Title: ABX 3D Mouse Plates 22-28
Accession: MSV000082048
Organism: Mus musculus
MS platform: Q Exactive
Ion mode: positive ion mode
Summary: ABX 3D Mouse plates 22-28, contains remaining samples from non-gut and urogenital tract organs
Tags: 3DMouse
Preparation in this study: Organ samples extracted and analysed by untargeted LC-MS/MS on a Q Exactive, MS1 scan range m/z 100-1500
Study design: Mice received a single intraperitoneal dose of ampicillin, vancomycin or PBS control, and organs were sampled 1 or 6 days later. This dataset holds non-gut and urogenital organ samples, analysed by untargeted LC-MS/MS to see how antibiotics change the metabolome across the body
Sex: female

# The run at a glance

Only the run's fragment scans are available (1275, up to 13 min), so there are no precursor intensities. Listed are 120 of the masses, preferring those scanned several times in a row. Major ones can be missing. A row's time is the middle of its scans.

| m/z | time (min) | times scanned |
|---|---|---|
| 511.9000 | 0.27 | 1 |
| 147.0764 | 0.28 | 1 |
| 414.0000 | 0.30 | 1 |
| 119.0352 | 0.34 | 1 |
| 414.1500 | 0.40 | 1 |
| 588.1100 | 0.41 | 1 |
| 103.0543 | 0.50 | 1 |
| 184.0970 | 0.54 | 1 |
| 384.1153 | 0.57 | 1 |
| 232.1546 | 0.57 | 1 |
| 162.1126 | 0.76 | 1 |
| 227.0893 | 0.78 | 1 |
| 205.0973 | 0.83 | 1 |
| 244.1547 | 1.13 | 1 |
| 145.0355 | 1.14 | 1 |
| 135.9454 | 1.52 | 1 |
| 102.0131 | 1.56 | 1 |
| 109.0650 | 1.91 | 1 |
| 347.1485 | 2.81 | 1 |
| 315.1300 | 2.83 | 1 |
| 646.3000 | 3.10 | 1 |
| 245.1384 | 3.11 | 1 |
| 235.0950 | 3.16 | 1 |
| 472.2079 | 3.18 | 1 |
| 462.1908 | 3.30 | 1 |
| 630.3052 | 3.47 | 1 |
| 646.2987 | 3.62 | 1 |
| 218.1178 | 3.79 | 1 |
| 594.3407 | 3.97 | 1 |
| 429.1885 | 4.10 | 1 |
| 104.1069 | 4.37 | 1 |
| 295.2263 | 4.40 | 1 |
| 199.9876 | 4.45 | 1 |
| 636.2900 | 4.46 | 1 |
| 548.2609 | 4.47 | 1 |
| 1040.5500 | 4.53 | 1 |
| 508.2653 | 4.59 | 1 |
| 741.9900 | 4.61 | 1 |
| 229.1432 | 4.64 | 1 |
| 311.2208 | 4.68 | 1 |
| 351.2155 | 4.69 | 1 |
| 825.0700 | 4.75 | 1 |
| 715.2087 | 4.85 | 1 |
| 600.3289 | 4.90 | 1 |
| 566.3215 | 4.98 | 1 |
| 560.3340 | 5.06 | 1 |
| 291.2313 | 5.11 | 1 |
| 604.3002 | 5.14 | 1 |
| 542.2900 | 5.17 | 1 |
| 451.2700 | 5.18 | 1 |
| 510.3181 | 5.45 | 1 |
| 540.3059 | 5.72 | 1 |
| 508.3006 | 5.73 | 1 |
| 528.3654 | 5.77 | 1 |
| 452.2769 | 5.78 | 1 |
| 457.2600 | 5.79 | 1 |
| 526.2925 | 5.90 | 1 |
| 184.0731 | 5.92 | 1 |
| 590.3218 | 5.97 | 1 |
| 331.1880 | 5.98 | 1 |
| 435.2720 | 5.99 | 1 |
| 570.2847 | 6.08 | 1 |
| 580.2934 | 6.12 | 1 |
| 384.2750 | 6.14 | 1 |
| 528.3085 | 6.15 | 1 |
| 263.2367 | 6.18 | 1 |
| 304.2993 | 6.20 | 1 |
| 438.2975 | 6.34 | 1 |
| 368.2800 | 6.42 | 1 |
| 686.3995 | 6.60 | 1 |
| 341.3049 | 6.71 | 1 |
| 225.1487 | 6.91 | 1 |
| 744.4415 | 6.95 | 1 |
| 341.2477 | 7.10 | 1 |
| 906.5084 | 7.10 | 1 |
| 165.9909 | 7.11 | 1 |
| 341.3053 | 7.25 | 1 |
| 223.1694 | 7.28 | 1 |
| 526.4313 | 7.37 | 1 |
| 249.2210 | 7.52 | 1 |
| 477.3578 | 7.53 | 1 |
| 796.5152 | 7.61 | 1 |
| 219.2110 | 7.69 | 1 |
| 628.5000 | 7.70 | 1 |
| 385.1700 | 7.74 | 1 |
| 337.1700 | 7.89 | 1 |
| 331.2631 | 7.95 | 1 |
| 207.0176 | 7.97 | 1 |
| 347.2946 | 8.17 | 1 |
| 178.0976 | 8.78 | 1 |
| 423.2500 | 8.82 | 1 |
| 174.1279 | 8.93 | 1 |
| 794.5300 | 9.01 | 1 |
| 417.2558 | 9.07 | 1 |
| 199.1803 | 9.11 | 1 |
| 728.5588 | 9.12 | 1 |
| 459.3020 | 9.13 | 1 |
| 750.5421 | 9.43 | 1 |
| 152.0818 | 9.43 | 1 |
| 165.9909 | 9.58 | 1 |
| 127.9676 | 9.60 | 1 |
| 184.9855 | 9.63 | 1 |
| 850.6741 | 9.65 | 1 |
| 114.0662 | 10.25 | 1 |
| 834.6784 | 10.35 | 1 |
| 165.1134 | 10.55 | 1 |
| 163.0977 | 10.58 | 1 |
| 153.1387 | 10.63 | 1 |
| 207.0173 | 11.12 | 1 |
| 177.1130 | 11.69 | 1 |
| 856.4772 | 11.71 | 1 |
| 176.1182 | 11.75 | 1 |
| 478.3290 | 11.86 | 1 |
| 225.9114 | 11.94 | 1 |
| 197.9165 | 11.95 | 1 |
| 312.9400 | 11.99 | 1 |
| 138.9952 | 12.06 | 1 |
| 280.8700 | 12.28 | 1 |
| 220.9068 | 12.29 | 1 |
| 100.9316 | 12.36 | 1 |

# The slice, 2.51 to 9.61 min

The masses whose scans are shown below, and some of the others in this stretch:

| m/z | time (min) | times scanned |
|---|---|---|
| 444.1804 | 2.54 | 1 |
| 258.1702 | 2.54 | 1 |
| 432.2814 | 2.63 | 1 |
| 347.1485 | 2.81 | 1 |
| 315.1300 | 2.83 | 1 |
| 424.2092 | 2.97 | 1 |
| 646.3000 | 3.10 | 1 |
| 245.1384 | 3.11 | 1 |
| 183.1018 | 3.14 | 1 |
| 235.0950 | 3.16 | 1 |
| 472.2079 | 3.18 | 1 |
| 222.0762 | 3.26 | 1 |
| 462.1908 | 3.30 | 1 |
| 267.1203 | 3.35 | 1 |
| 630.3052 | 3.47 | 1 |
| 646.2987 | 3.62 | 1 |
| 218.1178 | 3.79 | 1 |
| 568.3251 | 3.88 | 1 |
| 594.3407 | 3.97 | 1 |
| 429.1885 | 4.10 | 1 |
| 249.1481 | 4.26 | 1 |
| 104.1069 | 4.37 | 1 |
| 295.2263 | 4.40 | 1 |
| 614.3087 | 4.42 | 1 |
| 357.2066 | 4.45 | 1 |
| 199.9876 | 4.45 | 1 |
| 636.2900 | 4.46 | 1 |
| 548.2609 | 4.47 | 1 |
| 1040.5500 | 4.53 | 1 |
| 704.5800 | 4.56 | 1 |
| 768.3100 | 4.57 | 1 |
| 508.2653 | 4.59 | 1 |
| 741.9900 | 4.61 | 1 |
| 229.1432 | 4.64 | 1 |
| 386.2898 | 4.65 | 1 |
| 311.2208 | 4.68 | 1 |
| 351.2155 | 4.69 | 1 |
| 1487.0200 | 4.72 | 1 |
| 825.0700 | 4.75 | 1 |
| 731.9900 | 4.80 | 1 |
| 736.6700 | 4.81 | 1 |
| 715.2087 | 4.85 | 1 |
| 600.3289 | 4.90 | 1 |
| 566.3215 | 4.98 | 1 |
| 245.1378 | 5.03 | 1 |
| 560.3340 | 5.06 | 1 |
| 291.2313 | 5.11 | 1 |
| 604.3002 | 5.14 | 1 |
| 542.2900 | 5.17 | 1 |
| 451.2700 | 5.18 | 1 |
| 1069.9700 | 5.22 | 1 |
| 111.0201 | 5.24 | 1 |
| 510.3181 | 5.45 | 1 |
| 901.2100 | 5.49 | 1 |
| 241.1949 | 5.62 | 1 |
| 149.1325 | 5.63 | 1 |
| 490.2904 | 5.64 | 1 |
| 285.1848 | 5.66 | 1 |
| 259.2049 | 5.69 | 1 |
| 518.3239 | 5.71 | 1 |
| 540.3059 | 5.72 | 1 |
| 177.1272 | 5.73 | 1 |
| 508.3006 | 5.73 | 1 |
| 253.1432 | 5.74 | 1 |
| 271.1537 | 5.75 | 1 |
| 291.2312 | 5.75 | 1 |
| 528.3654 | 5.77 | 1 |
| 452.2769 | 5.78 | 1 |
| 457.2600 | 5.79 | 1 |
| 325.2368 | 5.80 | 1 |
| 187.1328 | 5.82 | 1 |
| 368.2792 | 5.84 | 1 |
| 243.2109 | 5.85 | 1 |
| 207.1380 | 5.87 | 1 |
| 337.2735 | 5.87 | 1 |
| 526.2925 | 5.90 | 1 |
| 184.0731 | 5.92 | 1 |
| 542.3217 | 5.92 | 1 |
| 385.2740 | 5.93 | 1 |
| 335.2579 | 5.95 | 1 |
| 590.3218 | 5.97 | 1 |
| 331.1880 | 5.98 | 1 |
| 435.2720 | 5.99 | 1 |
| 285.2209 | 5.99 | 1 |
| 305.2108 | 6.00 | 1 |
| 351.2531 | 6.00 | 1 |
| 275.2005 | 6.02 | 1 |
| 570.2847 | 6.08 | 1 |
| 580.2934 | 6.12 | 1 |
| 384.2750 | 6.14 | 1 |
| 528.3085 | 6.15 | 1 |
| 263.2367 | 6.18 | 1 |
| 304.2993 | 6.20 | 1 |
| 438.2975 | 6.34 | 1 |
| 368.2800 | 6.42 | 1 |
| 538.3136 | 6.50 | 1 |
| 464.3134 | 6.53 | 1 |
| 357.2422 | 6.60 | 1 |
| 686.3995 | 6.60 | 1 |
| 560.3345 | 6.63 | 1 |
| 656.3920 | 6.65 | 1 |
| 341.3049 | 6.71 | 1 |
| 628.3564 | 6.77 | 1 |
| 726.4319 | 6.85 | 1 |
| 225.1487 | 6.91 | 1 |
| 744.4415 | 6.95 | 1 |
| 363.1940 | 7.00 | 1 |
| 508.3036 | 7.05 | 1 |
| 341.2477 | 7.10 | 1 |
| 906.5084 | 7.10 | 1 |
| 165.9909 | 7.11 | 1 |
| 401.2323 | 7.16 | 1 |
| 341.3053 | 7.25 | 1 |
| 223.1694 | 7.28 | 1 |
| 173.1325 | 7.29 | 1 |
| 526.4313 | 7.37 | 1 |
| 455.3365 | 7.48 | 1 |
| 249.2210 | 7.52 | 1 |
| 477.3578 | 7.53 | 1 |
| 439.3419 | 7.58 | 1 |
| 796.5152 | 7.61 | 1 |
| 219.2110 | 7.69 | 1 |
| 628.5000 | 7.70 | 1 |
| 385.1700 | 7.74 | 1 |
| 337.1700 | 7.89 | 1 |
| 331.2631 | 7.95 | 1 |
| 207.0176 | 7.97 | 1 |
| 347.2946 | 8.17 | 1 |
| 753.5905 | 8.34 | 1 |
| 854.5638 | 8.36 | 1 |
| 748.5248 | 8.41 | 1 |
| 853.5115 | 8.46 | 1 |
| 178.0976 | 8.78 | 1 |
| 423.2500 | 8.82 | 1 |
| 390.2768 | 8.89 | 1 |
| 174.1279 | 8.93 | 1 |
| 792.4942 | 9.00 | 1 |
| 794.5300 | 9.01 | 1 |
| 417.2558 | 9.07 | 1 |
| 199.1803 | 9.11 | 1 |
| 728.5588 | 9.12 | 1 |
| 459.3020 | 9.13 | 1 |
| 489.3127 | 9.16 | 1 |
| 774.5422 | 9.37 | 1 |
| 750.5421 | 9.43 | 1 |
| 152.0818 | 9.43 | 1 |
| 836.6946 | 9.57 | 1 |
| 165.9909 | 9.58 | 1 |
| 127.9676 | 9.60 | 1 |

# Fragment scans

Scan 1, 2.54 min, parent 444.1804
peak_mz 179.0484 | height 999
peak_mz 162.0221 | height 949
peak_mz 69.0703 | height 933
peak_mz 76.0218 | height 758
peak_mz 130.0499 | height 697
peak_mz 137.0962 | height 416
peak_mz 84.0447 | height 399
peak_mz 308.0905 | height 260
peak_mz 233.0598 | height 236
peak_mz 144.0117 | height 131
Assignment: Likely formula C19H29N3O7S ([M+H]+, ion C19H30N3O7S+). (p = 0.97). Class: Carboxylic acids and derivatives.
Possible structures for C19H29N3O7S [M+H]+ (probability): CCCCC=CC=CC(=O)NC(CCC(=O)NC(CS)C(=O)NCC(=O)O)C(=O)O (in silico), p=0.18 | not listed, p=0.82
Fragment ions: 69.0703 C5H9+ | 76.0218 C2H6NS+ | 84.0447 C4H6NO+ | 130.0499 C5H8NO3+ | 137.0962 C9H13O+ | 144.0117 C5H6NO2S+ | 162.0221 C5H8NO3S+ | 308.0905 C10H18N3O6S+ (C9H12O lost)

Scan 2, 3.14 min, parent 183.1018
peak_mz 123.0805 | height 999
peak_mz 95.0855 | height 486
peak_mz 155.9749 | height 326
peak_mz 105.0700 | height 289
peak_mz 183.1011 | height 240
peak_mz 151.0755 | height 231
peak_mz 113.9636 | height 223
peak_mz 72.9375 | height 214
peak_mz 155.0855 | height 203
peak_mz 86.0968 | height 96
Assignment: Composition C10H15O3+; not identified further. (p = 1.00).
Fragment ions: 95.0855 C7H11+ (C3H4O3 lost) | 105.0700 C8H9+ (C2H6O3 lost) | 123.0805 C8H11O+ (C2H4O2 lost) | 151.0755 C9H11O2+ (CH4O lost) | 183.1011 C10H15O3+ precursor

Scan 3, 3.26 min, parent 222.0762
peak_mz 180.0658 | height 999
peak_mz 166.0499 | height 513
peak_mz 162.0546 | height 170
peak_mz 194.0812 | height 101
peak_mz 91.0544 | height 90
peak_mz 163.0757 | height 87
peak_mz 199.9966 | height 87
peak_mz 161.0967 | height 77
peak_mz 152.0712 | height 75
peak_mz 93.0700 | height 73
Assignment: Best ion formula, uncertain: C11H12NO4+. (p = 0.85).
Fragment ions: 91.0544 C7H7+ (C4H5NO4 lost) | 93.0700 C7H9+ (C4H3NO4 lost) | 152.0712 C8H10NO2+ (C3H2O2 lost) | 162.0546 C9H8NO2+ (C2H4O2 lost) | 163.0757 C10H11O2+ (CHNO2 lost) | 166.0499 C8H8NO3+ (C3H4O lost) | 180.0658 C9H10NO3+ (C2H2O lost) | 194.0812 C10H12NO3+ (CO lost)

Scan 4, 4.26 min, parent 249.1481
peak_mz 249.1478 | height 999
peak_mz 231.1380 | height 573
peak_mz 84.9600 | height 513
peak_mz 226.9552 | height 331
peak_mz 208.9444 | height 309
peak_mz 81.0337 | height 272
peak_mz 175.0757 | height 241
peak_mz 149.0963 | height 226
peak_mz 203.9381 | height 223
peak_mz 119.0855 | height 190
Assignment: Likely formula C15H20O3 ([M+H]+, ion C15H21O3+). (p = 0.95).
Fragment ions: 81.0337 C5H5O+ (C10H16O2 lost) | 119.0855 C9H11+ (C6H10O3 lost) | 149.0963 C10H13O+ (C5H8O2 lost) | 175.0757 C11H11O2+ (C4H10O lost) | 231.1380 C15H19O2+ (H2O lost) | 249.1478 C15H21O3+ precursor

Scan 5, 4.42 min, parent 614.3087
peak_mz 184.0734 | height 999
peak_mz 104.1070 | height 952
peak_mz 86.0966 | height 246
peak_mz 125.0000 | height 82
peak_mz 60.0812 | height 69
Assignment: Best ion formula, uncertain: C30H49NO10P+. (p = 0.90). Class: Glycerophospholipids.
Fragment ions: 60.0812 C3H10N+ | 86.0966 C5H12N+ | 104.1070 C5H14NO+ | 125.0000 C2H6O4P+ | 184.0734 C5H15NO4P+

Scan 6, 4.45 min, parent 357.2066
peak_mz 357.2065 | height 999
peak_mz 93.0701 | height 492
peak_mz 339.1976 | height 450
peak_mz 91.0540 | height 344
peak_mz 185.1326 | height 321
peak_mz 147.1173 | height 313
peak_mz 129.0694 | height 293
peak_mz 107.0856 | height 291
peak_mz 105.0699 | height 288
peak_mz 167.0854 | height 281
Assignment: Best ion formula, uncertain: C22H29O4+. (p = 0.66).
Possible structures for C22H28O4 [M+H]+ (probability): gamma-Crocetin, COC(=O)C(C)=CC=CC(C)=CC=CC=C(C)C=CC=C(C)C(=O)OC, p=0.10 | Oc1ccc(C2CCC3(CC2)OOC2(O3)C3CC4CC(C3)CC2C4)cc1, p=0.07 | cordypyrone B, O=c1cc(O)cc(C=CC=CCCCCCCC=CC=CC=CCO)o1, p=0.04 | not listed, p=0.79
Fragment ions: 91.0540 C7H7+ | 93.0701 C7H9+ | 105.0699 C8H9+ | 107.0856 C8H11+ | 129.0694 C10H9+ | 147.1173 C11H15+ | 167.0854 C13H11+ (C9H18O4 lost) | 185.1326 C14H17+ (C8H12O4 lost) | 357.2065 C22H29O4+ precursor

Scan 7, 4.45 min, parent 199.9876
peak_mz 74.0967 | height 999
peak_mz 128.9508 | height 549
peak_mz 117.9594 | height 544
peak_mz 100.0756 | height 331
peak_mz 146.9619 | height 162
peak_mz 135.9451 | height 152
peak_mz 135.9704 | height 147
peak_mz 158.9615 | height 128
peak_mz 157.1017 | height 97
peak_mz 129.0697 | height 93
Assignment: Likely inorganic or metal-containing ion. (p = 0.80)

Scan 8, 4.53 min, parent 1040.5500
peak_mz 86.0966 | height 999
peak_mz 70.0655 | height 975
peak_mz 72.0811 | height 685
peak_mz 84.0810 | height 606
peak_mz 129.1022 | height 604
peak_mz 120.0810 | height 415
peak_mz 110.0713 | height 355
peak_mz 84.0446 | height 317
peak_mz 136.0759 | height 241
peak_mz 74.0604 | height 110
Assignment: Fragments with one fitting formula: 136.0759 C8H10NO+, 129.1022 C6H13N2O+, 120.0810 C8H10N+, 110.0713 C5H8N3+, 86.0966 C5H12N+, 84.0810 C5H10N+, 84.0446 C4H6NO+, 74.0604 C3H8NO+, 72.0811 C4H10N+, 70.0655 C4H8N+. Often a marker: 136.0759 (tyrosine immonium), 120.0810 (phenylalanine immonium), 110.0713 (histidine immonium); isomers are possible. No formula scored well. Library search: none.

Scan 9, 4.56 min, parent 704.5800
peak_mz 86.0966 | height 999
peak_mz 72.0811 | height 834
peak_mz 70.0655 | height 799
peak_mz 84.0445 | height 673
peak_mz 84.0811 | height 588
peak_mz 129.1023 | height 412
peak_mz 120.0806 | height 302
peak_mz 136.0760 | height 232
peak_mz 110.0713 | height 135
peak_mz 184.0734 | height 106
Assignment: Fragments with one fitting formula: 136.0760 C8H10NO+, 129.1023 C6H13N2O+, 120.0806 C8H10N+, 110.0713 C5H8N3+, 86.0966 C5H12N+, 84.0811 C5H10N+, 84.0445 C4H6NO+, 72.0811 C4H10N+, 70.0655 C4H8N+. Often a marker: 136.0760 (tyrosine immonium), 120.0806 (phenylalanine immonium), 84.0811 (lysine or pipecolate immonium); isomers are possible. No formula scored well. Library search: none.

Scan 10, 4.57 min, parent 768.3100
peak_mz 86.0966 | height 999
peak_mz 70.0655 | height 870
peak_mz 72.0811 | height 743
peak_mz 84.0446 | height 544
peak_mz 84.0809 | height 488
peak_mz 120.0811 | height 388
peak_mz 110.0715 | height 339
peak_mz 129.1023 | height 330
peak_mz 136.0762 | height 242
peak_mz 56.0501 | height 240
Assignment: Fragments with one fitting formula: 136.0762 C8H10NO+, 129.1023 C6H13N2O+, 120.0811 C8H10N+, 110.0715 C5H8N3+, 86.0966 C5H12N+, 84.0809 C5H10N+, 84.0446 C4H6NO+, 72.0811 C4H10N+, 70.0655 C4H8N+, 56.0501 C3H6N+. Often a marker: 136.0762 (tyrosine immonium), 120.0811 (phenylalanine immonium), 110.0715 (histidine immonium); isomers are possible. No formula scored well. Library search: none.

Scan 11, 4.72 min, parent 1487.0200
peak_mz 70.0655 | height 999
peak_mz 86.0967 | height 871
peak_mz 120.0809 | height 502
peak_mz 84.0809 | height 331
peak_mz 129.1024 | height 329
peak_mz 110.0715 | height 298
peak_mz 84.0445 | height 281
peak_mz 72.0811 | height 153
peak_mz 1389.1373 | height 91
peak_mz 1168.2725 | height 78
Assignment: Fragments with one fitting formula: 129.1024 C6H13N2O+, 120.0809 C8H10N+, 110.0715 C5H8N3+, 86.0967 C5H12N+, 84.0809 C5H10N+, 84.0445 C4H6NO+, 72.0811 C4H10N+, 70.0655 C4H8N+. Often a marker: 120.0809 (phenylalanine immonium), 110.0715 (histidine immonium), 86.0967 (leucine or isoleucine immonium); isomers are possible. No formula scored well. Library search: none.

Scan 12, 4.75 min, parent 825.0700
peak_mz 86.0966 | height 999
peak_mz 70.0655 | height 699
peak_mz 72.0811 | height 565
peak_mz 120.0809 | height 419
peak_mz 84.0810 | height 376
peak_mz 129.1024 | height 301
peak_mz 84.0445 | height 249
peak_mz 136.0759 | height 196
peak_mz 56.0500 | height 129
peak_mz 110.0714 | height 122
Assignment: Fragments with one fitting formula: 136.0759 C8H10NO+, 129.1024 C6H13N2O+, 120.0809 C8H10N+, 110.0714 C5H8N3+, 86.0966 C5H12N+, 84.0810 C5H10N+, 84.0445 C4H6NO+, 72.0811 C4H10N+, 70.0655 C4H8N+, 56.0500 C3H6N+. Often a marker: 136.0759 (tyrosine immonium), 120.0809 (phenylalanine immonium), 86.0966 (leucine or isoleucine immonium); isomers are possible. No formula scored well. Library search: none.

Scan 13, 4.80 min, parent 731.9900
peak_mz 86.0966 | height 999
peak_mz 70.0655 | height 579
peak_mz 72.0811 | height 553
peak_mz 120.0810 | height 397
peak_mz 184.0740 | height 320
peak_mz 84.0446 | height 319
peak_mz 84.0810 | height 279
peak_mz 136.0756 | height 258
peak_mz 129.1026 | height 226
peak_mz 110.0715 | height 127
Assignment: Fragments with one fitting formula: 136.0756 C8H10NO+, 129.1026 C6H13N2O+, 120.0810 C8H10N+, 110.0715 C5H8N3+, 86.0966 C5H12N+, 84.0810 C5H10N+, 84.0446 C4H6NO+, 72.0811 C4H10N+, 70.0655 C4H8N+. Often a marker: 136.0756 (tyrosine immonium), 120.0810 (phenylalanine immonium), 84.0810 (lysine or pipecolate immonium); isomers are possible. No formula scored well. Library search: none.

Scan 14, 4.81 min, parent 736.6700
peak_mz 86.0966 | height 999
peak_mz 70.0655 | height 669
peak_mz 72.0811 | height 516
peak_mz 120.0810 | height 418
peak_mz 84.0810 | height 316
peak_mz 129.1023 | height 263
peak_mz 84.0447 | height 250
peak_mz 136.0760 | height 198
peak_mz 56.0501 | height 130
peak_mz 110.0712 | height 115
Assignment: Fragments with one fitting formula: 136.0760 C8H10NO+, 129.1023 C6H13N2O+, 120.0810 C8H10N+, 110.0712 C5H8N3+, 86.0966 C5H12N+, 84.0810 C5H10N+, 84.0447 C4H6NO+, 72.0811 C4H10N+, 70.0655 C4H8N+, 56.0501 C3H6N+. Often a marker: 136.0760 (tyrosine immonium), 120.0810 (phenylalanine immonium), 84.0810 (lysine or pipecolate immonium); isomers are possible. No formula scored well. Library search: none.

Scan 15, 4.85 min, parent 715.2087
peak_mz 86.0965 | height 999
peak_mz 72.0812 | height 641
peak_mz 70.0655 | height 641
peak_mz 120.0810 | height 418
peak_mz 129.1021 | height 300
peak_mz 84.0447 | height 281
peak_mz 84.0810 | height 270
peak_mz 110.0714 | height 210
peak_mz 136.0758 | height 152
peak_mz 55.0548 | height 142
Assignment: Fragments with one fitting formula: 136.0758 C8H10NO+, 129.1021 C6H13N2O+, 120.0810 C8H10N+, 110.0714 C5H8N3+, 86.0965 C5H12N+, 84.0810 C5H10N+, 84.0447 C4H6NO+, 72.0812 C4H10N+, 70.0655 C4H8N+, 55.0548 C4H7+. Often a marker: 136.0758 (tyrosine immonium), 120.0810 (phenylalanine immonium), 110.0714 (histidine immonium); isomers are possible. No formula scored well. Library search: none.

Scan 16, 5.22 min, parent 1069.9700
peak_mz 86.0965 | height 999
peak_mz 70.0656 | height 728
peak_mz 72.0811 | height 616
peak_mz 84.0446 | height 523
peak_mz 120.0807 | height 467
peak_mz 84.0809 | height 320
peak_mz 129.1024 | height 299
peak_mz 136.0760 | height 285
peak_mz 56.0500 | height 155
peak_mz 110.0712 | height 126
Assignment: Fragments with one fitting formula: 136.0760 C8H10NO+, 129.1024 C6H13N2O+, 120.0807 C8H10N+, 110.0712 C5H8N3+, 86.0965 C5H12N+, 84.0809 C5H10N+, 84.0446 C4H6NO+, 72.0811 C4H10N+, 70.0656 C4H8N+, 56.0500 C3H6N+. Often a marker: 136.0760 (tyrosine immonium), 120.0807 (phenylalanine immonium), 86.0965 (leucine or isoleucine immonium); isomers are possible. No formula scored well. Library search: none.

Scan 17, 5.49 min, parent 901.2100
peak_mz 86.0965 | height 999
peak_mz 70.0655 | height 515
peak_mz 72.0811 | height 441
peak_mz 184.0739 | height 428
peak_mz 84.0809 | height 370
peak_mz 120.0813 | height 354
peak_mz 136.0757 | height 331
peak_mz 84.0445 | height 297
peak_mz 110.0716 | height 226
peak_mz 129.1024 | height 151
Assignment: Fragments with one fitting formula: 136.0757 C8H10NO+, 129.1024 C6H13N2O+, 120.0813 C8H10N+, 110.0716 C5H8N3+, 86.0965 C5H12N+, 84.0809 C5H10N+, 84.0445 C4H6NO+, 72.0811 C4H10N+, 70.0655 C4H8N+. Often a marker: 136.0757 (tyrosine immonium), 120.0813 (phenylalanine immonium), 110.0716 (histidine immonium); isomers are possible. No formula scored well. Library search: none.

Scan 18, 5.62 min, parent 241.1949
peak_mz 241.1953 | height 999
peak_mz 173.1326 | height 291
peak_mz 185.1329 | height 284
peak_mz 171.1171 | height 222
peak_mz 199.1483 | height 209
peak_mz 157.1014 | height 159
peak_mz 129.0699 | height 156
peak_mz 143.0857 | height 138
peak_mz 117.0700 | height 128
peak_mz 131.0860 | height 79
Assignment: Composition C18H25+; not identified further. (p = 0.99).
Fragment ions: 117.0700 C9H9+ (C9H16 lost) | 129.0699 C10H9+ (C8H16 lost) | 131.0860 C10H11+ (C8H14 lost) | 143.0857 C11H11+ (C7H14 lost) | 157.1014 C12H13+ (C6H12 lost) | 171.1171 C13H15+ (C5H10 lost) | 173.1326 C13H17+ (C5H8 lost) | 185.1329 C14H17+ (C4H8 lost) | 199.1483 C15H19+ (C3H6 lost) | 241.1953 C18H25+ precursor

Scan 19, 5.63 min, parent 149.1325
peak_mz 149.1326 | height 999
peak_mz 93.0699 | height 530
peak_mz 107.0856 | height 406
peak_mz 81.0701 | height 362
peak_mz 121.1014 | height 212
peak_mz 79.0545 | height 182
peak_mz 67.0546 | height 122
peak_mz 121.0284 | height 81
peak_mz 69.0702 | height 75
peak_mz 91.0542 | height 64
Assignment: Composition C11H17+; not identified further. (p = 1.00).
Fragment ions: 67.0546 C5H7+ (C6H10 lost) | 69.0702 C5H9+ (C6H8 lost) | 79.0545 C6H7+ (C5H10 lost) | 81.0701 C6H9+ (C5H8 lost) | 91.0542 C7H7+ (C4H10 lost) | 93.0699 C7H9+ (C4H8 lost) | 107.0856 C8H11+ (C3H6 lost) | 121.1014 C9H13+ (C2H4 lost) | 149.1326 C11H17+ precursor

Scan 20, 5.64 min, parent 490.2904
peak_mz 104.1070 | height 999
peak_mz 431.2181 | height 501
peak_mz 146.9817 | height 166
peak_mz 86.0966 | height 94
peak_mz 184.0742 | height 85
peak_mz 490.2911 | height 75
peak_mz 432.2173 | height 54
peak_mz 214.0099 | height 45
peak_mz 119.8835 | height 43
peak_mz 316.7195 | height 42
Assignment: LPC 14:0, C22H46NO7P, [M+Na]+ (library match). Branching and the place of the chain on the backbone are not determined. Belongs to lysophosphatidylcholine.
Fragment ions: 86.0966 C5H12N+ | 104.1070 C5H14NO+ | 146.9817 C2H5NaO4P+ | 431.2181 C19H37NaO7P+ (C3H9N lost) | 490.2911 C22H46NNaO7P+ precursor

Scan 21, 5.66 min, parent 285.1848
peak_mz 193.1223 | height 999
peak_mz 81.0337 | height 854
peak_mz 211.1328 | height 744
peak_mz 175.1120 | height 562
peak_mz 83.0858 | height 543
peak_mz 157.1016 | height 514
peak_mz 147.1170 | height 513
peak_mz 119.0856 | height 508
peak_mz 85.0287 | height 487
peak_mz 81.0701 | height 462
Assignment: Composition C19H25O2+; not identified further. (p = 0.99).
Fragment ions: 81.0337 C5H5O+ | 81.0701 C6H9+ | 83.0858 C6H11+ | 85.0287 C4H5O2+ | 119.0856 C9H11+ (C10H14O2 lost) | 147.1170 C11H15+ (C8H10O2 lost) | 157.1016 C12H13+ (C7H12O2 lost) | 175.1120 C12H15O+ (C7H10O lost) | 193.1223 C12H17O2+ (C7H8 lost)

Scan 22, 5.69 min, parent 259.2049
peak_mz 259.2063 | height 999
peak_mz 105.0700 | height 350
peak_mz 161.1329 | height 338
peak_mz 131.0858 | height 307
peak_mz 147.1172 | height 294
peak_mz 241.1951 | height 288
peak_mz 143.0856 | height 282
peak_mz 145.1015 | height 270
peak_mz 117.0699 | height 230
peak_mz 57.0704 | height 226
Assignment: Composition C18H27O+; not identified further. (p = 1.00). Class: Fatty Acyls.
Fragment ions: 57.0704 C4H9+ | 105.0700 C8H9+ (C10H18O lost) | 117.0699 C9H9+ (C9H18O lost) | 131.0858 C10H11+ (C8H16O lost) | 143.0856 C11H11+ (C7H16O lost) | 145.1015 C11H13+ (C7H14O lost) | 147.1172 C11H15+ (C7H12O lost) | 161.1329 C12H17+ (C6H10O lost) | 241.1951 C18H25+ (H2O lost) | 259.2063 C18H27O+ precursor

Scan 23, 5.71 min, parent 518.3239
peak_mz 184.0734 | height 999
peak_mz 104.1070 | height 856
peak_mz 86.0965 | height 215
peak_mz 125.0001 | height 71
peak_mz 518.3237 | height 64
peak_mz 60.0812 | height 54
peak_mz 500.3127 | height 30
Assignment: Level 3: LPC 18:3 | C26H48NO7P | [M+H]+.
Fragment ions: 60.0812 C3H10N+ | 86.0965 C5H12N+ | 104.1070 C5H14NO+ | 125.0001 C2H6O4P+ | 184.0734 C5H15NO4P+ | 518.3237 C26H49NO7P+ precursor

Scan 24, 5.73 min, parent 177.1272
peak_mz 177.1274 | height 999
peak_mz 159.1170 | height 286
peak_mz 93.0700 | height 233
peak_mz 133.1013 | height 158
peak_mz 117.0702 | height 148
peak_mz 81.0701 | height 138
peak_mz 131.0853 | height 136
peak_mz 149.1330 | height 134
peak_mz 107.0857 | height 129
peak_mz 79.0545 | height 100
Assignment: Composition C12H17O+; not identified further. (p = 1.00).
Fragment ions: 79.0545 C6H7+ (C6H10O lost) | 81.0701 C6H9+ (C6H8O lost) | 93.0700 C7H9+ (C5H8O lost) | 107.0857 C8H11+ (C4H6O lost) | 117.0702 C9H9+ (C3H8O lost) | 131.0853 C10H11+ (C2H6O lost) | 133.1013 C10H13+ (C2H4O lost) | 149.1330 C11H17+ (CO lost) | 159.1170 C12H15+ (H2O lost) | 177.1274 C12H17O+ precursor

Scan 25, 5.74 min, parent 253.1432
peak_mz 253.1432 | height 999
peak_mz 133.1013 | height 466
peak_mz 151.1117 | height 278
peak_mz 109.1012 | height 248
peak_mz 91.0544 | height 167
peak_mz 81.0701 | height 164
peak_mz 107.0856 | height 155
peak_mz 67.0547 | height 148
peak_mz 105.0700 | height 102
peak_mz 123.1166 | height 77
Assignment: Composition C14H21O4+; not identified further. (p = 0.99).
Fragment ions: 67.0547 C5H7+ (C9H14O4 lost) | 81.0701 C6H9+ (C8H12O4 lost) | 91.0544 C7H7+ (C7H14O4 lost) | 105.0700 C8H9+ (C6H12O4 lost) | 107.0856 C8H11+ (C6H10O4 lost) | 109.1012 C8H13+ (C6H8O4 lost) | 123.1166 C9H15+ (C5H6O4 lost) | 133.1013 C10H13+ (C4H8O4 lost) | 151.1117 C10H15O+ (C4H6O3 lost) | 253.1432 C14H21O4+ precursor

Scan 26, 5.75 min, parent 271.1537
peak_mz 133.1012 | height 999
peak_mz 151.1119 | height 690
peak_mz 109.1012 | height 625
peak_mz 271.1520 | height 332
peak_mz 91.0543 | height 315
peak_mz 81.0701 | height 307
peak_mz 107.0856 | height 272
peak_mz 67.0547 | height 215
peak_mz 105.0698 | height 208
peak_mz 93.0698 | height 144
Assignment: Composition C14H23O5+; not identified further. (p = 0.98).
Fragment ions: 67.0547 C5H7+ | 81.0701 C6H9+ (C8H14O5 lost) | 91.0543 C7H7+ (C7H16O5 lost) | 93.0698 C7H9+ (C7H14O5 lost) | 105.0698 C8H9+ (C6H14O5 lost) | 107.0856 C8H11+ (C6H12O5 lost) | 109.1012 C8H13+ (C6H10O5 lost) | 133.1012 C10H13+ (C4H10O5 lost) | 151.1119 C10H15O+ (C4H8O4 lost) | 271.1520 C14H23O5+ precursor

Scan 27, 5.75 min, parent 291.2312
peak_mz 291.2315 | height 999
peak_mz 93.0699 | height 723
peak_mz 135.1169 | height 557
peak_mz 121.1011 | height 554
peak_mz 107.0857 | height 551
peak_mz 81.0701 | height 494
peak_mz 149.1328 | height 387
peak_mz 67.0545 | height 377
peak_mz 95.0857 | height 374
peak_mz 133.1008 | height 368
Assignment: Composition C19H31O2+; not identified further. (p = 1.00). Class: Fatty Acyls.
Fragment ions: 67.0545 C5H7+ | 81.0701 C6H9+ | 93.0699 C7H9+ (C12H22O2 lost) | 95.0857 C7H11+ (C12H20O2 lost) | 107.0857 C8H11+ (C11H20O2 lost) | 121.1011 C9H13+ (C10H18O2 lost) | 133.1008 C10H13+ (C9H18O2 lost) | 135.1169 C10H15+ (C9H16O2 lost) | 149.1328 C11H17+ (C8H14O2 lost) | 291.2315 C19H31O2+ precursor

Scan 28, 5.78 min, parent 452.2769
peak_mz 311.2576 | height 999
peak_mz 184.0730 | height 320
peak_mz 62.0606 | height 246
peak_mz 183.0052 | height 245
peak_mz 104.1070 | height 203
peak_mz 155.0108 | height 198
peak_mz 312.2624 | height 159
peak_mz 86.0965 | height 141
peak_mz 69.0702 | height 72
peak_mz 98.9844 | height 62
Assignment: Composition C21H43NO7P+; not identified further. (p = 0.99).
Fragment ions: 62.0606 C2H8NO+ | 69.0702 C5H9+ | 86.0965 C5H12N+ | 98.9844 H4O4P+ | 104.1070 C5H14NO+ | 155.0108 C3H8O5P+ | 183.0052 C4H8O6P+ | 184.0730 C5H15NO4P+ | 311.2576 C19H35O3+ (C2H8NO4P lost)

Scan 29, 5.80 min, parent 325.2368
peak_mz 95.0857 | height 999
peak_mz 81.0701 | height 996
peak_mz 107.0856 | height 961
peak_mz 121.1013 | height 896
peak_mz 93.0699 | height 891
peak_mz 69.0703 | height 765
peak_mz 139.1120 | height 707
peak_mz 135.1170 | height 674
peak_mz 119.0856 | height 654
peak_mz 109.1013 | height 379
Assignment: Composition C19H33O4+; not identified further. (p = 1.00).
Fragment ions: 69.0703 C5H9+ | 81.0701 C6H9+ | 93.0699 C7H9+ | 95.0857 C7H11+ | 107.0856 C8H11+ | 109.1013 C8H13+ | 119.0856 C9H11+ | 121.1013 C9H13+ | 135.1170 C10H15+ (C9H18O4 lost) | 139.1120 C9H15O+ (C10H18O3 lost)

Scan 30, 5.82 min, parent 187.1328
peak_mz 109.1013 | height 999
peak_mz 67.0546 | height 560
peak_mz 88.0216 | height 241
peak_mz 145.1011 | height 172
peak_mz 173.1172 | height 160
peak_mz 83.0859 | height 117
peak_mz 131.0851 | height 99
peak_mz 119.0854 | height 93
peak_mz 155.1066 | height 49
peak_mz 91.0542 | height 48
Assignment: Likely formula C10H18O3 ([M+H]+, ion C10H19O3+). (p = 0.96).
Possible structures for C10H18O3 [M+H]+ (probability): Methyl 9-oxononanoate, COC(=O)CCCCCCCC=O, p=0.17 | not listed, p=0.83
Fragment ions: 67.0546 C5H7+ (C5H12O3 lost) | 83.0859 C6H11+ (C4H8O3 lost) | 91.0542 C7H7+ | 109.1013 C8H13+ (C2H6O3 lost) | 119.0854 C9H11+ | 155.1066 C9H15O2+ (CH4O lost) | 173.1172 C9H17O3+ (CH2 lost)

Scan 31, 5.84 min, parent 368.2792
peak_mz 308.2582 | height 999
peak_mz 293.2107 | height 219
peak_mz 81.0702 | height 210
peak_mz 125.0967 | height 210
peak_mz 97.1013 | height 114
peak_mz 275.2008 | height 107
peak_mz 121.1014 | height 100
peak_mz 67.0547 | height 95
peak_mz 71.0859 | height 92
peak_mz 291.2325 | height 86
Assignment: Composition C21H38NO4+; not identified further. (p = 0.98).
Fragment ions: 67.0547 C5H7+ | 71.0859 C5H11+ | 81.0702 C6H9+ | 97.1013 C7H13+ | 121.1014 C9H13+ | 125.0967 C8H13O+ | 275.2008 C18H27O2+ | 291.2325 C19H31O2+ (C2H7NO2 lost) | 293.2107 C18H29O3+ (C3H9NO lost) | 308.2582 C19H34NO2+ (C2H4O2 lost)

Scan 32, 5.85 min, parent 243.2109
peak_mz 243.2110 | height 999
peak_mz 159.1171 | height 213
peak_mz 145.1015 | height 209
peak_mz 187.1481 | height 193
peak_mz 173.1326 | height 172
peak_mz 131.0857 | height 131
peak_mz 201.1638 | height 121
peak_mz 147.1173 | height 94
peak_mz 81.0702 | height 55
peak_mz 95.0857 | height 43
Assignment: Composition C18H27+; not identified further. (p = 1.00).
Possible structures for C18H28O [M+H-H2O]+ (probability): CCC=CCC=CCC=CC=CC(O)CC=CCC (in silico), p=0.04 | CCC=CCC=CC=CC(O)CC=CCC=CCC (in silico), p=0.03 | CCC=CCC=CCC=CCC=CC=CC(O)CC (in silico), p=0.03 | not listed, p=0.90
Fragment ions: 81.0702 C6H9+ (C12H18 lost) | 95.0857 C7H11+ (C11H16 lost) | 131.0857 C10H11+ (C8H16 lost) | 145.1015 C11H13+ (C7H14 lost) | 147.1173 C11H15+ (C7H12 lost) | 159.1171 C12H15+ (C6H12 lost) | 173.1326 C13H17+ (C5H10 lost) | 187.1481 C14H19+ (C4H8 lost) | 201.1638 C15H21+ (C3H6 lost) | 243.2110 C18H27+ precursor

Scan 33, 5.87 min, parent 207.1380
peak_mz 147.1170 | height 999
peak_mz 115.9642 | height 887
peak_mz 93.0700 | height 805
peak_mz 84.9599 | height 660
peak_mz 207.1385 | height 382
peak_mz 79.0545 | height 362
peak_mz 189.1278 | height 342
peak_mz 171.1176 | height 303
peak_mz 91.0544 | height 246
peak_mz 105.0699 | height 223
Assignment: Composition C13H19O2+; not identified further. (p = 1.00).
Fragment ions: 79.0545 C6H7+ (C7H12O2 lost) | 91.0544 C7H7+ (C6H12O2 lost) | 93.0700 C7H9+ (C6H10O2 lost) | 105.0699 C8H9+ (C5H10O2 lost) | 147.1170 C11H15+ (C2H4O2 lost) | 171.1176 C13H15+ (2 H2O lost) | 189.1278 C13H17O+ (H2O lost) | 207.1385 C13H19O2+ precursor

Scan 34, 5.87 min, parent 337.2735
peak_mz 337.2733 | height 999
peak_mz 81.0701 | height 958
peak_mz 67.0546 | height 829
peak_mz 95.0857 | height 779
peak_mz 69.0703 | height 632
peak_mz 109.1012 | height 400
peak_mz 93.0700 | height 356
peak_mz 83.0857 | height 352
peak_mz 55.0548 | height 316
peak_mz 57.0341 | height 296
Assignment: Composition C21H37O3+; not identified further. (p = 1.00).
Fragment ions: 55.0548 C4H7+ | 57.0341 C3H5O+ | 67.0546 C5H7+ | 69.0703 C5H9+ | 81.0701 C6H9+ | 83.0857 C6H11+ | 93.0700 C7H9+ | 95.0857 C7H11+ | 109.1012 C8H13+ | 337.2733 C21H37O3+ precursor

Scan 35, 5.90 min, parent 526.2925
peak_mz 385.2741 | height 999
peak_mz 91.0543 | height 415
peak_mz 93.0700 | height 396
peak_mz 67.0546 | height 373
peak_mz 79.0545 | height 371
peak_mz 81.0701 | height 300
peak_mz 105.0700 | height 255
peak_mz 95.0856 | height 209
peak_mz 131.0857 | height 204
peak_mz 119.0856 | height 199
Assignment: lysophosphatidylethanolamine; LPE 22:6; C27H44NO7P; [M+H]+.
Fragment ions: 67.0546 C5H7+ | 79.0545 C6H7+ | 81.0701 C6H9+ | 91.0543 C7H7+ | 93.0700 C7H9+ | 95.0856 C7H11+ | 105.0700 C8H9+ | 119.0856 C9H11+ | 131.0857 C10H11+ | 385.2741 C25H37O3+ (C2H8NO4P lost)

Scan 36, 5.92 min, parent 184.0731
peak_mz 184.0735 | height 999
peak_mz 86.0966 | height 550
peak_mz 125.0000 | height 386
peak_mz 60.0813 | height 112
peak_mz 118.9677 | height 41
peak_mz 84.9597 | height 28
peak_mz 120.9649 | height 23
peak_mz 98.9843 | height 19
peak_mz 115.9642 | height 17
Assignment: Composition C5H15NO4P+; not identified further. (p = 1.00).
Fragment ions: 60.0813 C3H10N+ (C2H5O4P lost) | 86.0966 C5H12N+ (H3PO4 lost) | 125.0000 C2H6O4P+ (C3H9N lost) | 184.0735 C5H15NO4P+ precursor

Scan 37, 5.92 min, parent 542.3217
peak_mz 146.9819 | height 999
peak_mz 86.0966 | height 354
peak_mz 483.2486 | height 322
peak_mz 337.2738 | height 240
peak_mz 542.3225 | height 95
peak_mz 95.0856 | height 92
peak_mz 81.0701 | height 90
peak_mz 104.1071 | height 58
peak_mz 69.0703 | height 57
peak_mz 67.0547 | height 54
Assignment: Likely formula C26H50NO7P ([M+Na]+, ion C26H50NNaO7P+). (p = 0.98). Class: Glycerophospholipids.
Fragment ions: 67.0547 C5H7+ | 69.0703 C5H9+ | 81.0701 C6H9+ | 86.0966 C5H12N+ | 95.0856 C7H11+ | 104.1071 C5H14NO+ | 146.9819 C2H5NaO4P+ | 337.2738 C21H37O3+ | 483.2486 C23H41NaO7P+ (C3H9N lost) | 542.3225 C26H50NNaO7P+ precursor

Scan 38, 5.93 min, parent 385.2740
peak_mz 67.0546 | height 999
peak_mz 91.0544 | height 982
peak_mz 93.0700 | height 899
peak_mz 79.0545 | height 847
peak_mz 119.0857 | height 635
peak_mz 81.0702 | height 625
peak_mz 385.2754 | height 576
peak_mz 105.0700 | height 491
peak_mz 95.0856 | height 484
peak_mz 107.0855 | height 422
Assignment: Composition C25H37O3+; not identified further. (p = 0.99).
Fragment ions: 67.0546 C5H7+ | 79.0545 C6H7+ | 81.0702 C6H9+ | 91.0544 C7H7+ | 93.0700 C7H9+ | 95.0856 C7H11+ | 105.0700 C8H9+ | 107.0855 C8H11+ | 119.0857 C9H11+ | 385.2754 C25H37O3+ precursor

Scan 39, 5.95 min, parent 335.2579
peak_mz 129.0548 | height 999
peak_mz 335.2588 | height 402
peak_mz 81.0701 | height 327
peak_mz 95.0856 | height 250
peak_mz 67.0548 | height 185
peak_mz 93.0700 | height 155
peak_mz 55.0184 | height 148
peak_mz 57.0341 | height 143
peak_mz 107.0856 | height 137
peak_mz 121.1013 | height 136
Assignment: Composition C21H35O3+; not identified further. (p = 1.00).
Fragment ions: 55.0184 C3H3O+ | 57.0341 C3H5O+ | 67.0548 C5H7+ | 81.0701 C6H9+ | 93.0700 C7H9+ | 95.0856 C7H11+ | 107.0856 C8H11+ | 121.1013 C9H13+ | 129.0548 C6H9O3+ | 335.2588 C21H35O3+ precursor

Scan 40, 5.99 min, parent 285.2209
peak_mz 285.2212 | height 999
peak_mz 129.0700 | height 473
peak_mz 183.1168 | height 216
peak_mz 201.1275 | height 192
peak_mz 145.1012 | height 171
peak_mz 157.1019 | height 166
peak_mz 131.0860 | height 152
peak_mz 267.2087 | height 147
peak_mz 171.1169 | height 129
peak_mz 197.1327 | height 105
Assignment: Composition C20H29O+; not identified further. (p = 1.00).
Fragment ions: 129.0700 C10H9+ (C10H20O lost) | 131.0860 C10H11+ (C10H18O lost) | 145.1012 C11H13+ (C9H16O lost) | 157.1019 C12H13+ (C8H16O lost) | 171.1169 C13H15+ (C7H14O lost) | 183.1168 C14H15+ (C6H14O lost) | 197.1327 C15H17+ (C5H12O lost) | 201.1275 C14H17O+ (C6H12 lost) | 285.2212 C20H29O+ precursor

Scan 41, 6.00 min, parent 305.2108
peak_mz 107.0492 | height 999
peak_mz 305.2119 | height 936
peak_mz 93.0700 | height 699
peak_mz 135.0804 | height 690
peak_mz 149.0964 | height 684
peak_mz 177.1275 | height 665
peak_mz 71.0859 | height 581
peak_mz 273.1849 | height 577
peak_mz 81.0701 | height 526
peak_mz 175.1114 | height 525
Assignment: Level 3: related to FA 18:4, with +CO (+27.9949 Da). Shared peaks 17, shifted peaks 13. Ion C19H29O3+, neutral C19H28O3. Treat the relationship as a lead only.
Fragment ions: 71.0859 C5H11+ | 81.0701 C6H9+ | 93.0700 C7H9+ | 107.0492 C7H7O+ (C12H22O2 lost) | 135.0804 C9H11O+ (C10H18O2 lost) | 149.0964 C10H13O+ (C9H16O2 lost) | 175.1114 C12H15O+ (C7H14O2 lost) | 177.1275 C12H17O+ (C7H12O2 lost) | 305.2119 C19H29O3+ precursor

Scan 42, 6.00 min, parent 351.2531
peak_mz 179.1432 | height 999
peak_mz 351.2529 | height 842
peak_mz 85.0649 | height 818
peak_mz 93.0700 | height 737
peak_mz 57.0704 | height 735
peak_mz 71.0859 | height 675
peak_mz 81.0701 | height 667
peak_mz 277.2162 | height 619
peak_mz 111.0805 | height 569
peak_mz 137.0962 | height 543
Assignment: Composition C21H35O4+; not identified further. (p = 1.00).
Fragment ions: 57.0704 C4H9+ | 71.0859 C5H11+ | 81.0701 C6H9+ | 85.0649 C5H9O+ | 93.0700 C7H9+ | 111.0805 C7H11O+ | 137.0962 C9H13O+ | 179.1432 C12H19O+ (C9H16O3 lost) | 277.2162 C18H29O2+ (C3H6O2 lost) | 351.2529 C21H35O4+ precursor

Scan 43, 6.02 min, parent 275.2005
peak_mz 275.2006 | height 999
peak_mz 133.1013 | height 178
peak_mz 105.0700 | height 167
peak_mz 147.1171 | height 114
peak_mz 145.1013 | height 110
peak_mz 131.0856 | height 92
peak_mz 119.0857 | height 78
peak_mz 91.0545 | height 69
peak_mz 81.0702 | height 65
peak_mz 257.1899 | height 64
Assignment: Composition C18H27O2+; not identified further. (p = 1.00). Class: Fatty Acyls.
Possible structures for C18H28O3 [M+H-H2O]+ (probability): FA 18:4+1O, CCC=CCC1C(=O)C=CC1CCCCCCCC(=O)O, p=0.12 | 10-OPDA, CCC=CCC1C=CC(=O)C1CCCCCCCC(=O)O, p=0.03 | not listed, p=0.85
Fragment ions: 81.0702 C6H9+ (C12H18O2 lost) | 91.0545 C7H7+ (C11H20O2 lost) | 105.0700 C8H9+ (C10H18O2 lost) | 119.0857 C9H11+ (C9H16O2 lost) | 131.0856 C10H11+ (C8H16O2 lost) | 133.1013 C10H13+ (C8H14O2 lost) | 145.1013 C11H13+ (C7H14O2 lost) | 147.1171 C11H15+ (C7H12O2 lost) | 257.1899 C18H25O+ (H2O lost) | 275.2006 C18H27O2+ precursor

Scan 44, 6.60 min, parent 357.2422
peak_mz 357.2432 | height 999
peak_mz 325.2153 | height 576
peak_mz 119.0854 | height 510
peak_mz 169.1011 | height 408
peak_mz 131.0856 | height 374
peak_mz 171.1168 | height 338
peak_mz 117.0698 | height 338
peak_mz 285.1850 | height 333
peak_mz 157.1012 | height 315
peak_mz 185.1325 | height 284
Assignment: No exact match. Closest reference: Iloprost, CC#CCC(C)C(O)C=CC1C(O)CC2CC(=CCCCC(=O)O)CC21 ([M+H-H2O]+ 343.2268), shifted by +14.0157 (+CH2). 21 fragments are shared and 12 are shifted. That gives C23H33O3+. The link is tentative.
Fragment ions: 117.0698 C9H9+ | 119.0854 C9H11+ | 131.0856 C10H11+ | 157.1012 C12H13+ | 169.1011 C13H13+ (C10H20O3 lost) | 171.1168 C13H15+ (C10H18O3 lost) | 185.1325 C14H17+ (C9H16O3 lost) | 285.1850 C19H25O2+ (C4H8O lost) | 325.2153 C22H29O2+ (CH4O lost) | 357.2432 C23H33O3+ precursor

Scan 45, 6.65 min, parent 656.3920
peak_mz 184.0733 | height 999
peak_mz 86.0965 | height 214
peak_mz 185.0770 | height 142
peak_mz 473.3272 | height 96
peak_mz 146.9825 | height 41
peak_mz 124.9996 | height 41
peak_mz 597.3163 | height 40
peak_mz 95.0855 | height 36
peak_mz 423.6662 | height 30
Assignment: Best ion formula, uncertain: C32H60NNaO9P+. This ion alone may not settle the call. (p = 0.75).
Fragment ions: 86.0965 C5H12N+ | 146.9825 C2H5NaO4P+ | 473.3272 C29H45O5+

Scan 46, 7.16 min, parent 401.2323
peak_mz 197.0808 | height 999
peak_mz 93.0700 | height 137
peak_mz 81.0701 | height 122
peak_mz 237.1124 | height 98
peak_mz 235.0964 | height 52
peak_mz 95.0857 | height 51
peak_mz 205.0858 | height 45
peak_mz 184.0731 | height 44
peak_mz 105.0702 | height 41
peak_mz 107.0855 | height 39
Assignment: Best ion formula, uncertain: C24H33O5+. (p = 0.77).
Fragment ions: 81.0701 C6H9+ | 93.0700 C7H9+ | 95.0857 C7H11+ | 105.0702 C8H9+ | 197.0808 C10H13O4+ | 205.0858 C12H13O3+ (C12H20O2 lost) | 235.0964 C13H15O4+ (C11H18O lost) | 237.1124 C13H17O4+ (C11H16O lost)

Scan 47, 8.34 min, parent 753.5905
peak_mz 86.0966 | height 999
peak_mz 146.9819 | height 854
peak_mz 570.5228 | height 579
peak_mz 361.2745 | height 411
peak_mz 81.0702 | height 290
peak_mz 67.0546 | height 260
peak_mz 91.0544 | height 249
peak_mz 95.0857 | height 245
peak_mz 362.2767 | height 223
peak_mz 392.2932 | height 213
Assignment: Composition C41H83N2NaO6P+; not identified further. (p = 0.99). Class: Sphingolipids.
Fragment ions: 67.0546 C5H7+ | 81.0702 C6H9+ | 86.0966 C5H12N+ | 91.0544 C7H7+ | 95.0857 C7H11+ | 146.9819 C2H5NaO4P+

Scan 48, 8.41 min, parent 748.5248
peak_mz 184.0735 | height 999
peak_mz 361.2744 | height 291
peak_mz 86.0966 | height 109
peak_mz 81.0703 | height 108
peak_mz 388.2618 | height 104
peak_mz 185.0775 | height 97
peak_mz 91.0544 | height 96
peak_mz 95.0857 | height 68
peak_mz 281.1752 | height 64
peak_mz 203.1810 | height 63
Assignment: Best ion formula, uncertain: C43H75NO7P+. (p = 0.86). Class: Glycerophospholipids.
Fragment ions: 81.0703 C6H9+ | 86.0966 C5H12N+ | 91.0544 C7H7+ | 95.0857 C7H11+ | 184.0735 C5H15NO4P+ | 281.1752 C16H25O4+ | 361.2744 C23H37O3+ | 388.2618 C20H39NO4P+

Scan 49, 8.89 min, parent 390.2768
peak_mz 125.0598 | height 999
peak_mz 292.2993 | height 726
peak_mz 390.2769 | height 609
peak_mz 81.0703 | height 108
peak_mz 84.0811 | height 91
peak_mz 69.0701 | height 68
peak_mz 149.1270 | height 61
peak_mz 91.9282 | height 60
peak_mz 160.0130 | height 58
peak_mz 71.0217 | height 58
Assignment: Best ion formula, uncertain: C20H41NO4P+.

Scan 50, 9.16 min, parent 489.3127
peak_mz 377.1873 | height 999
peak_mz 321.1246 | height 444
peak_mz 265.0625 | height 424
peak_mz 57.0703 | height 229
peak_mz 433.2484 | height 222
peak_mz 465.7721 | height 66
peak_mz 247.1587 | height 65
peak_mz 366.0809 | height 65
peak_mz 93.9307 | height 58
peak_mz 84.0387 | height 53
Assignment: Likely formula C29H45O4P ([M+H]+, ion C29H46O4P+). (p = 0.94).
Fragment ions: 57.0703 C4H9+ | 265.0625 C13H14O4P+ | 321.1246 C17H22O4P+ (C12H24 lost) | 377.1873 C21H30O4P+ (C8H16 lost)

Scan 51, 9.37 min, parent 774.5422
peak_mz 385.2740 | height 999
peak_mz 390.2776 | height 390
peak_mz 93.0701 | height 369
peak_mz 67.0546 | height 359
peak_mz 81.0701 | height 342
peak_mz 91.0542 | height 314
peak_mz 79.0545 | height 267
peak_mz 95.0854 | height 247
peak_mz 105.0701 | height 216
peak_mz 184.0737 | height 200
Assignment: [M+H]+ of C45H76NO7P. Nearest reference: PE O-40:8; the fit is partial. Only the total of carbons and double bonds is known.
Fragment ions: 91.0542 C7H7+ | 93.0701 C7H9+ | 95.0854 C7H11+ | 105.0701 C8H9+ | 184.0737 C5H15NO4P+ | 385.2740 C25H37O3+ | 390.2776 C20H41NO4P+

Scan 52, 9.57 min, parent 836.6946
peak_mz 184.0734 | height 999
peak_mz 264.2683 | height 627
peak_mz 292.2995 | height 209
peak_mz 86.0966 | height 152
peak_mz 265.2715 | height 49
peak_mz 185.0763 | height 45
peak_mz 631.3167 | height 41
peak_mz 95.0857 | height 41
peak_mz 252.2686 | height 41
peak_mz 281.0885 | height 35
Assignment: hexosylceramide; HexCer 44:3;O2; C50H93NO8; [M+H]+.
Fragment ions: 95.0857 C7H11+ | 252.2686 C17H34N+ | 264.2683 C18H34N+ | 292.2995 C20H38N+

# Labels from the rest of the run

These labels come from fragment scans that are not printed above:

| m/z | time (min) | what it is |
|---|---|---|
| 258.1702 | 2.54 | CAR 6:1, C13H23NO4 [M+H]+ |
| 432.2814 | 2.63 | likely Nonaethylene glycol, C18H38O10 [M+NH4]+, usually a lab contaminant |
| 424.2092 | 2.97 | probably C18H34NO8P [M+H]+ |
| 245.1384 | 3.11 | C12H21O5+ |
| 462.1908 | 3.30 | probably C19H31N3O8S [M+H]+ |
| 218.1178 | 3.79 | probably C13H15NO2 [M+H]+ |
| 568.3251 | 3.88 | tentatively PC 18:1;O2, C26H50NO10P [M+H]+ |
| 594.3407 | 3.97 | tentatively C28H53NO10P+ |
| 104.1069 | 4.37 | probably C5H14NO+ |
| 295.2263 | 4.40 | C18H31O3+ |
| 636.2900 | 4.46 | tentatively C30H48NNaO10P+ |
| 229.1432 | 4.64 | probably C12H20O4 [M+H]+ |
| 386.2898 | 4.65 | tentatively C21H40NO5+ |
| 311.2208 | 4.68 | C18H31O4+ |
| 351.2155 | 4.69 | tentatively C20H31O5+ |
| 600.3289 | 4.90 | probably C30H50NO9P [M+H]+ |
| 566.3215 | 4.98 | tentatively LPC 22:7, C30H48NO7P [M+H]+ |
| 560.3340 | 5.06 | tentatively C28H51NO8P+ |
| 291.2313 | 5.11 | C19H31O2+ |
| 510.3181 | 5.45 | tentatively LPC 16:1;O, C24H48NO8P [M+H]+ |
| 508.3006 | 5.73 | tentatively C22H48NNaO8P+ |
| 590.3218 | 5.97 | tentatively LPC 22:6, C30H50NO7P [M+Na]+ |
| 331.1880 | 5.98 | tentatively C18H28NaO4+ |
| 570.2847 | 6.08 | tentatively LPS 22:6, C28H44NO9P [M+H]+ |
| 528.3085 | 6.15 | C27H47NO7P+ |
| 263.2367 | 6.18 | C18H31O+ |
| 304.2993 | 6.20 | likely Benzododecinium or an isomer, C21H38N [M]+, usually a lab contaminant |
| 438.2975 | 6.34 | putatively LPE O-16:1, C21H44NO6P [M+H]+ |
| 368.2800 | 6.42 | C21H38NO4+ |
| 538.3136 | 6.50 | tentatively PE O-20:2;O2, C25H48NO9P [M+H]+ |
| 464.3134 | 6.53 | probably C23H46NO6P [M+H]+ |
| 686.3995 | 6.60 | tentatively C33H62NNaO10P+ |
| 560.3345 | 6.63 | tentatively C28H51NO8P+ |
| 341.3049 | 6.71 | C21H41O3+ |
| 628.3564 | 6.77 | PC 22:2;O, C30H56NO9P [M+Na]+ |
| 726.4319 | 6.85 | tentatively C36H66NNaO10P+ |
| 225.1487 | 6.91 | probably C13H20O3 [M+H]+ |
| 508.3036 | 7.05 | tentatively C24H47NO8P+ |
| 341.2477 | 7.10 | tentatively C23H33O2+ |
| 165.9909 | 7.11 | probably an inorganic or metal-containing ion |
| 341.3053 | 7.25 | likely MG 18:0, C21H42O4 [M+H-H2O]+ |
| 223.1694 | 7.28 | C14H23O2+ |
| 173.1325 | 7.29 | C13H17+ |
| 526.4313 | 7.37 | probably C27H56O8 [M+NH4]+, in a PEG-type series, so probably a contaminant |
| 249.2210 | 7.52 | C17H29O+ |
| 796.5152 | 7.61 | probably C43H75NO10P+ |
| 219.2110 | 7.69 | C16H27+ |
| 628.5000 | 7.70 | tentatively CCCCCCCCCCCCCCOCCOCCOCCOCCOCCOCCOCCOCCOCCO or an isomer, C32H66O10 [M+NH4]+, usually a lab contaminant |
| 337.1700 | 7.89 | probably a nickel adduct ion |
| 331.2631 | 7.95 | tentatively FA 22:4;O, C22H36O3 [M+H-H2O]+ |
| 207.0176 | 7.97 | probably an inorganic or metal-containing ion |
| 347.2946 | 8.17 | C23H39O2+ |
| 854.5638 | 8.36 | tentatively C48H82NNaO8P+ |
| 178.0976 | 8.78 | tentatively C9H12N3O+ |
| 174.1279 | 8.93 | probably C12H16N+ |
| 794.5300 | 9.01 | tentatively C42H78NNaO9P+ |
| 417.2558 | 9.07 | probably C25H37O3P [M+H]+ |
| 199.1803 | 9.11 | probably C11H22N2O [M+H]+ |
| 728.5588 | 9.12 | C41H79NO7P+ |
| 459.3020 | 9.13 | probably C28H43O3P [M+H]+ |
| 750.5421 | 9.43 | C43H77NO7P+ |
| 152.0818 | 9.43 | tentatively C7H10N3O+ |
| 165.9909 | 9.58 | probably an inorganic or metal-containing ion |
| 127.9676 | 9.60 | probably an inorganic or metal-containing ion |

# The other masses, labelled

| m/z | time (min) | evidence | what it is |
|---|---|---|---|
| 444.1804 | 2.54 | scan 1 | probably C19H29N3O7S [M+H]+ |
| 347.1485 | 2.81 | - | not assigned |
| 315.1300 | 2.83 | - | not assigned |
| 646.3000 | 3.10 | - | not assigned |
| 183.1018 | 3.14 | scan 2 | C10H15O3+ |
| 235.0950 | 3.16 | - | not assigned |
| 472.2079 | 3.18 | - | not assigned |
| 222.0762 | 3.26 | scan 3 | tentatively C11H12NO4+ |
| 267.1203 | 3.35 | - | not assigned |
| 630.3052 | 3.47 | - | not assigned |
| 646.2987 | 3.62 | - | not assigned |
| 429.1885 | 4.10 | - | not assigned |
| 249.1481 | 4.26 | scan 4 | probably C15H20O3 [M+H]+ |
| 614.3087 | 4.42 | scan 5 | tentatively C30H49NO10P+ |
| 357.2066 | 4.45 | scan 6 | tentatively C22H29O4+ |
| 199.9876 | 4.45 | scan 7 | probably an inorganic or metal-containing ion |
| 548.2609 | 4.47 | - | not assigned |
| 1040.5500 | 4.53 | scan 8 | not assigned |
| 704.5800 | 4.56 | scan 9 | not assigned |
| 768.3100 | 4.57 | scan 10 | not assigned |
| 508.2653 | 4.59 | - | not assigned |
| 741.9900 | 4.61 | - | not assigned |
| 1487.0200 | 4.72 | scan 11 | not assigned |
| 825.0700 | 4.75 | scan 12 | not assigned |
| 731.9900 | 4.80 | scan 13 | not assigned |
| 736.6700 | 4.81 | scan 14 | not assigned |
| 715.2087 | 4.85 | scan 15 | not assigned |
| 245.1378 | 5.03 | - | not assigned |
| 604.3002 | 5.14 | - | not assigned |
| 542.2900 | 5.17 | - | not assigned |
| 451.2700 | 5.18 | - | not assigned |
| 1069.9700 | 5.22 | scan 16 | not assigned |
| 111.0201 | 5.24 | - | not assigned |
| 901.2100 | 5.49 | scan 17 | not assigned |
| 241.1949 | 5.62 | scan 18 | C18H25+ |
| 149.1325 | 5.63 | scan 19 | C11H17+ |
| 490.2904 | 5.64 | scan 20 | putatively LPC 14:0, C22H46NO7P [M+Na]+ |
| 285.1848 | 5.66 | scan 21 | C19H25O2+ |
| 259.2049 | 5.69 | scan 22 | C18H27O+ |
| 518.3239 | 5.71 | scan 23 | LPC 18:3, C26H48NO7P [M+H]+ |
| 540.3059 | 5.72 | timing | probably [M+Na]+ of the molecule that gives 518.3239 (LPC 18:3) |
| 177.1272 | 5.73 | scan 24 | C12H17O+ |
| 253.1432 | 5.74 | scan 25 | C14H21O4+ |
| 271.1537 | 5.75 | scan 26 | C14H23O5+ |
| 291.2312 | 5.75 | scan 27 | C19H31O2+ |
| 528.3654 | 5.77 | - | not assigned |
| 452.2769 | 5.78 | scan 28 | C21H43NO7P+ |
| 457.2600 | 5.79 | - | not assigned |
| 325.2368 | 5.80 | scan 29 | C19H33O4+ |
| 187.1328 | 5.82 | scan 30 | probably C10H18O3 [M+H]+ |
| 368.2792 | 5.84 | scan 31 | C21H38NO4+ |
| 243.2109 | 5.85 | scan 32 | C18H27+ |
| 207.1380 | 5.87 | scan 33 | C13H19O2+ |
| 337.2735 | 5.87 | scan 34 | C21H37O3+ |
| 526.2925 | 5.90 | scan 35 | LPE 22:6, C27H44NO7P [M+H]+ |
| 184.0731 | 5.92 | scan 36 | C5H15NO4P+ |
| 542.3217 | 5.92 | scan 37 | probably C26H50NO7P [M+Na]+ |
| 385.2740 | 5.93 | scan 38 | C25H37O3+ |
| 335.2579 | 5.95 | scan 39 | C21H35O3+ |
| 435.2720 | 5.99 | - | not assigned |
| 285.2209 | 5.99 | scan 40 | C20H29O+ |
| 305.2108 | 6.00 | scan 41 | C19H29O3+ |
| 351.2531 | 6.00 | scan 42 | C21H35O4+ |
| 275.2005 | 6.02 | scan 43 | C18H27O2+ |
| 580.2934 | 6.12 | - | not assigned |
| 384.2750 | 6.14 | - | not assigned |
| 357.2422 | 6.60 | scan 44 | C23H33O3+ |
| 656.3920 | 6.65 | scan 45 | tentatively C32H60NNaO9P+ |
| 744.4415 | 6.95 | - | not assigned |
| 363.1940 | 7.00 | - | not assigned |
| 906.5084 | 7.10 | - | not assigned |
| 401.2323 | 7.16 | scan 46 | tentatively C24H33O5+ |
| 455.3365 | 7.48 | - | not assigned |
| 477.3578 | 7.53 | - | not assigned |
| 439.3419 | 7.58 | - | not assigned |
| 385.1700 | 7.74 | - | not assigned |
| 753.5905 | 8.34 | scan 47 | C41H83N2NaO6P+ |
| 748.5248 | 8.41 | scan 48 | tentatively C43H75NO7P+ |
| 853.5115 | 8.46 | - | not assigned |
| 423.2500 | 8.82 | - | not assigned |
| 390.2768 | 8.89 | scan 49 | tentatively C20H41NO4P+ |
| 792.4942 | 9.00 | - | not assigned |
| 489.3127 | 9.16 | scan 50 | probably C29H45O4P [M+H]+ |
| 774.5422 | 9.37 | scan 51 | tentatively PE O-40:8 or an isomer, C45H76NO7P [M+H]+ |
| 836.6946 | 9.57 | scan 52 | HexCer 44:3;O2, C50H93NO8 [M+H]+ |

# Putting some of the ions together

- At 5.71 min, 2 masses probably come from one molecule, LPC 18:3 (C26H48NO7P): 518.3239 [M+H]+ and 540.3059 [M+Na]+.